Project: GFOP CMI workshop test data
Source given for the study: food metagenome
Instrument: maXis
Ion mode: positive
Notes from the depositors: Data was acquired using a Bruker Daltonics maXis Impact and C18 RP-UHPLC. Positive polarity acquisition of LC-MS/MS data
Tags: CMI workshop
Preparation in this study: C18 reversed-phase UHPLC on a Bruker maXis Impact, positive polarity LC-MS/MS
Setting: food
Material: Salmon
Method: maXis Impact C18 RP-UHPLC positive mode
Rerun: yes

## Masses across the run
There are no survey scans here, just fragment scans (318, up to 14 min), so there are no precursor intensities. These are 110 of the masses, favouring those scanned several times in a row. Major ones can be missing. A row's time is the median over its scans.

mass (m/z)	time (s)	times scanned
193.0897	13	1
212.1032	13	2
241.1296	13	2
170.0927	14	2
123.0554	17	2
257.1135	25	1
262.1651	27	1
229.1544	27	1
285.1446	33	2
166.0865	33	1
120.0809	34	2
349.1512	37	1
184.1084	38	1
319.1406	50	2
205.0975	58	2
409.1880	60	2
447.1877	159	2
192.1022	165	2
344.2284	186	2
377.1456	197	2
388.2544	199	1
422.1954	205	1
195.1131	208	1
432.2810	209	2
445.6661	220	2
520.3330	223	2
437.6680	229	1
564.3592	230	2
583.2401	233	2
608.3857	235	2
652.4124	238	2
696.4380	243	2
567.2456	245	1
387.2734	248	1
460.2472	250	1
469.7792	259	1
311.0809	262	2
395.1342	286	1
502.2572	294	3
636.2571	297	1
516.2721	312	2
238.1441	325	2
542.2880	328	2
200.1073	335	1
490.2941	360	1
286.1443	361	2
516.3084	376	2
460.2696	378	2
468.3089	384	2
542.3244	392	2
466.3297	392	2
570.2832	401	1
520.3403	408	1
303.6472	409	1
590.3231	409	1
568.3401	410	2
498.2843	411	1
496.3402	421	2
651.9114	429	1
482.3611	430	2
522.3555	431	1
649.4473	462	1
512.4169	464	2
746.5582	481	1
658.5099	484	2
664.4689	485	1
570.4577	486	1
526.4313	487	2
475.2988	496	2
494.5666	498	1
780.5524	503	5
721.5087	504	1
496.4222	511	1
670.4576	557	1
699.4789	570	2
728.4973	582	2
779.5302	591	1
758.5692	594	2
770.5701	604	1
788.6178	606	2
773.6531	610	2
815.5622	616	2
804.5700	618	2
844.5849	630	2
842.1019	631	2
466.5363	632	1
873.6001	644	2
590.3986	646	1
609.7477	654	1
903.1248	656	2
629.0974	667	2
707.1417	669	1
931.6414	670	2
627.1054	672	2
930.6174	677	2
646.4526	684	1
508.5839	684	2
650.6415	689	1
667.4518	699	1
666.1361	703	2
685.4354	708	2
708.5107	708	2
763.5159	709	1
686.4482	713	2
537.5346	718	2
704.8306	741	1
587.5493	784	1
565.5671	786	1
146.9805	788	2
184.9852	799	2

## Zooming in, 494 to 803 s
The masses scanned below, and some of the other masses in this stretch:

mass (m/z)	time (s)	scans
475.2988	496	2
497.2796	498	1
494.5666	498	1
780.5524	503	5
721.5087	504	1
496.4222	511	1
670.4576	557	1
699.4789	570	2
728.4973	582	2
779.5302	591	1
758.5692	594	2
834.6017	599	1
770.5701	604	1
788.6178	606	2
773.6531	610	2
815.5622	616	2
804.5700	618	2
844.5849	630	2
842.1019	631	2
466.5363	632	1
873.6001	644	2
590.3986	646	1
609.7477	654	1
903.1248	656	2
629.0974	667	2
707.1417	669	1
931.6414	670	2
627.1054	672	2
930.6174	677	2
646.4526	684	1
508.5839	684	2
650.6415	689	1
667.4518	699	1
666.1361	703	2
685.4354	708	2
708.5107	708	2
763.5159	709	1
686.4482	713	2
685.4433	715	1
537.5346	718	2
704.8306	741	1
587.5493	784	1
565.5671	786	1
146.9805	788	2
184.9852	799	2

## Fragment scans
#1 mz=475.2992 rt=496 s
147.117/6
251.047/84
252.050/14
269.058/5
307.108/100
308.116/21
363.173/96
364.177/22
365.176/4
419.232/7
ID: C28H44O4P+; most likely C28H43O4P as [M+H]+. No structure assigned.
Peaks: m/z 147.117 C11H15+ | m/z 251.047 C12H12O4P+ | m/z 363.173 C20H28O4P+ (C8H16 lost)

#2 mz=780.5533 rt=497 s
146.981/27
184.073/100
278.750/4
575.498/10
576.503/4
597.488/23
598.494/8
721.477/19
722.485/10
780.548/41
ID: Tentative composition C42H80NNaO8P+.
Peaks: m/z 146.981 C2H5NaO4P+ | m/z 721.477 C39H71NaO8P+ (C3H9N lost) | m/z 722.485 C39H72NaO8P+• | m/z 780.548 C42H80NNaO8P+ precursor

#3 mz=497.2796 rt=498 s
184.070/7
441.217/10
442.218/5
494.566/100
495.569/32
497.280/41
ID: Elutes with scan 1, and the two masses fit one molecule, C28H43O4P, as [M+H]+ there and [M+Na]+ here. The ion is then C28H43NaO4P+.

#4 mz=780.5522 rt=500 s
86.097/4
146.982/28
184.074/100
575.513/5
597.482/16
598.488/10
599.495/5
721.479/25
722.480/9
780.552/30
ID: Tentative composition C42H80NNaO8P+. Likely class: Glycerophospholipids.
Peaks: m/z 86.097 C5H12N+ | m/z 146.982 C2H5NaO4P+ | m/z 721.479 C39H71NaO8P+ (C3H9N lost) | m/z 780.552 C42H80NNaO8P+ precursor

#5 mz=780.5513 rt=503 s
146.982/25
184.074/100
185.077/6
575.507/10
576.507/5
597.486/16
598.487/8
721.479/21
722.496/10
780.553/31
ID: Tentative composition C42H80NNaO8P+.
Peaks: m/z 146.982 C2H5NaO4P+ | m/z 721.479 C39H71NaO8P+ (C3H9N lost) | m/z 780.553 C42H80NNaO8P+ precursor

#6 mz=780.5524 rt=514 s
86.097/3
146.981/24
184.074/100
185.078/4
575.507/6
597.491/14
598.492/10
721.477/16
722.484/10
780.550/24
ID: Tentative composition C42H80NNaO8P+.
Peaks: m/z 146.981 C2H5NaO4P+ | m/z 597.491 C39H65O4+ | m/z 598.492 C37H67NaO4+• | m/z 721.477 C39H71NaO8P+ (C3H9N lost) | m/z 780.550 C42H80NNaO8P+ precursor

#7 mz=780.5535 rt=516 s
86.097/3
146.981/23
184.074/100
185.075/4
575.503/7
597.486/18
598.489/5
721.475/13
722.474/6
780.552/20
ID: Tentative composition C42H80NNaO8P+.
Peaks: m/z 146.981 C2H5NaO4P+ | m/z 722.474 C38H70NNaO8P+ (C4H10 lost) | m/z 780.552 C42H80NNaO8P+ precursor

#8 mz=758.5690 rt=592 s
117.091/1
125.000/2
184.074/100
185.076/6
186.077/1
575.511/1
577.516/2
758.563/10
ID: Fragments are those of a phosphatidylcholine. Mass fits PC 34:2, C42H80NO8P, as [M+H]+.
Peaks: m/z 184.074 C5H15NO4P+ | m/z 758.563 C42H81NO8P+ precursor

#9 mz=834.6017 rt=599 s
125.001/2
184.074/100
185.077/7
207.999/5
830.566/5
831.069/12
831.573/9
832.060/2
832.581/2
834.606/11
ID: Fragments are those of a phosphatidylcholine. Mass fits PC 40:6, C48H84NO8P, as [M+H]+.
Peaks: m/z 184.074 C5H15NO4P+ | m/z 834.606 C48H85NO8P+ precursor

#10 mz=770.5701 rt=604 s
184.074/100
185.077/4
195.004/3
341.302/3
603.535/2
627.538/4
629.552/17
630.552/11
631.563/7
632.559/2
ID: Composition C43H81NO8P+; not identified further. Likely class: Glycerophospholipids.
Peaks: m/z 184.074 C5H15NO4P+ | m/z 629.552 C41H73O4+ (C2H8NO4P lost)

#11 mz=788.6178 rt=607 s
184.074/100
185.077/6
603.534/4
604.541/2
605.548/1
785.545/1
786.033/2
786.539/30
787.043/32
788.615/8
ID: Fragments are those of a phosphatidylcholine. Mass fits PC 36:1, C44H86NO8P, as [M+H]+.
Peaks: m/z 184.074 C5H15NO4P+ | m/z 788.615 C44H87NO8P+ precursor

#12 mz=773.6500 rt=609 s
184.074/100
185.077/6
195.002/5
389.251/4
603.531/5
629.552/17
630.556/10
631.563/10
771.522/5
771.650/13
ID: SM 39:1;O2, C44H89N2O6P, [M+H]+; sphingomyelin by its class-specific fragments.
Peaks: m/z 184.074 C5H15NO4P+

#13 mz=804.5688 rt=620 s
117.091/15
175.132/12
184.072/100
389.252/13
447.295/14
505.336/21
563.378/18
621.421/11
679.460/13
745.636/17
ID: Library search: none. No confident formula. Small ions: 117.091 C6H13O2+.

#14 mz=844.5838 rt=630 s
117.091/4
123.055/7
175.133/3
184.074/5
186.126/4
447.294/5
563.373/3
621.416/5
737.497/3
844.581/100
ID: Precursor ion composition C49H83NO8P+; no structure assigned.
Peaks: m/z 117.091 C6H13O2+ | m/z 175.133 C9H19O3+ | m/z 184.074 C5H15NO4P+ | m/z 447.294 C33H37N+• | m/z 844.581 C49H83NO8P+ precursor

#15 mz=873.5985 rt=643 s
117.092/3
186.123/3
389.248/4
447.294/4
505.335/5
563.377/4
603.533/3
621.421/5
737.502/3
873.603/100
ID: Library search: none. No confident formula.

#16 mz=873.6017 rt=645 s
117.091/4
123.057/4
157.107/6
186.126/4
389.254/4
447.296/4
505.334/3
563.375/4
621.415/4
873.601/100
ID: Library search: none. No confident formula. Small ions: 117.091 C6H13O2+.

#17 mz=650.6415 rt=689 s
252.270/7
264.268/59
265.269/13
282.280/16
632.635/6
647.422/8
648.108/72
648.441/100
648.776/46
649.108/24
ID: Composition C42H84NO3+; not identified further. Much of the strong signal is not assigned to this ion.

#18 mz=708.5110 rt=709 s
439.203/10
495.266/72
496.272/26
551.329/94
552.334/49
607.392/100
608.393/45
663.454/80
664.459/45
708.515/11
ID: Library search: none. Tentative formulas, best first: C46H66N3O3+, score 0.19. Mass differences fit C2H7N to 663.454.

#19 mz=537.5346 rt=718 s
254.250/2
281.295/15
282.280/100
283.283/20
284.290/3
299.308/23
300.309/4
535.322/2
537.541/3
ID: [M+H]+ of C34H68N2O2; a weak lead is N-[2-(hexadecanoylamino)ethyl]hexadecanamide, CCCCCCCCCCCCCCCC(=O)NCCNC(=O)CCCCCCCCCCCCCCC or something close to it.
Peaks: m/z 281.295 C18H37N2+ | m/z 282.280 C18H36NO+ | m/z 537.541 C34H69N2O2+ precursor

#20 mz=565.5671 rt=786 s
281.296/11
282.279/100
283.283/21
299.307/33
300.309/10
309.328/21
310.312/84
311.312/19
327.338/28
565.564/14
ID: Likely N-[2-(hexadecanoylamino)ethyl]octadecanamide, CCCCCCCCCCCCCCCCCC(=O)NCCNC(=O)CCCCCCCCCCCCCCC or a close isomer (C36H72N2O2, [M+H]+). Likely class: Fatty Acyls.
Peaks: m/z 281.296 C18H37N2+ | m/z 282.279 C18H36NO+ | m/z 310.312 C20H40NO+ | m/z 327.338 C20H43N2O+ | m/z 565.564 C36H73N2O2+ precursor

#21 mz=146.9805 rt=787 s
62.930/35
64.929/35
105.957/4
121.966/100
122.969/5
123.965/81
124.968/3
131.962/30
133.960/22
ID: Reads as inorganic or metal-containing ion.

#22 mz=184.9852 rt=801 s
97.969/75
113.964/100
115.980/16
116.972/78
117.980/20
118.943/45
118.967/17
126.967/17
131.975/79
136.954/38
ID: Reads as inorganic or metal-containing ion.

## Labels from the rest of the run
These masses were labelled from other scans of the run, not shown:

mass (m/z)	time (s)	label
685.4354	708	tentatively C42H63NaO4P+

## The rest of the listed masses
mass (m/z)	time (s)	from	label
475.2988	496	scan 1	probably C28H43O4P [M+H]+
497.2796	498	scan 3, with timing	probably [M+Na]+ of the molecule that gives 475.2988 (C28H43O4P)
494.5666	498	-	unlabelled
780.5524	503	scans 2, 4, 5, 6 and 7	tentatively C42H80NNaO8P+
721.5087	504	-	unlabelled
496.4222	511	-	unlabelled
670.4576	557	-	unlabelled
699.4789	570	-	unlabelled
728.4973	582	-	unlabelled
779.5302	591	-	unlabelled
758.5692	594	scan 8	PC 34:2, C42H80NO8P [M+H]+
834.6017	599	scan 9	PC 40:6, C48H84NO8P [M+H]+
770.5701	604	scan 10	C43H81NO8P+
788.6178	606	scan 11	PC 36:1, C44H86NO8P [M+H]+
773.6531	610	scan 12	SM 39:1;O2, C44H89N2O6P [M+H]+
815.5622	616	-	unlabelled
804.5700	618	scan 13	unlabelled
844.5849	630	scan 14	C49H83NO8P+
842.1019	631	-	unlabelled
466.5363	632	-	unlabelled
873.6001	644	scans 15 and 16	unlabelled
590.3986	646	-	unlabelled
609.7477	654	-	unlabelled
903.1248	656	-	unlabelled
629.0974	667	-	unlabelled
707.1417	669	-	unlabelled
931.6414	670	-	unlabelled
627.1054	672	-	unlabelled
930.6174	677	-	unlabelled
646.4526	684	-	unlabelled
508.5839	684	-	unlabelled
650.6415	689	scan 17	probably C42H84NO3+ (the spectrum may be mixed)
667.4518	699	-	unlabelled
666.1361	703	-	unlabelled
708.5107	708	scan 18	unlabelled
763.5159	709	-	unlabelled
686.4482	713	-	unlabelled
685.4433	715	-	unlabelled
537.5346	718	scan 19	tentatively N-[2-(hexadecanoylamino)ethyl]hexadecanamide or an isomer, C34H68N2O2 [M+H]+, usually a lab contaminant
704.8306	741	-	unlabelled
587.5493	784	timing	probably [M+Na]+ of the molecule that gives 565.5671 (likely N-[2-(hexadecanoylamino)ethyl]octadecanamide or an isomer), usually a lab contaminant
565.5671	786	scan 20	likely N-[2-(hexadecanoylamino)ethyl]octadecanamide or an isomer, C36H72N2O2 [M+H]+, usually a lab contaminant
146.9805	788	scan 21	probably an inorganic or metal-containing ion
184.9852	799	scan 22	probably an inorganic or metal-containing ion

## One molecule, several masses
- At 496 s, 2 masses probably come from one molecule, C28H43O4P: 475.2988 [M+H]+ and 497.2796 [M+Na]+.
- At 786 s, 2 masses probably come from one molecule, likely N-[2-(hexadecanoylamino)ethyl]octadecanamide or an isomer (C36H72N2O2), usually a lab contaminant: 565.5671 [M+H]+ and 587.5493 [M+Na]+.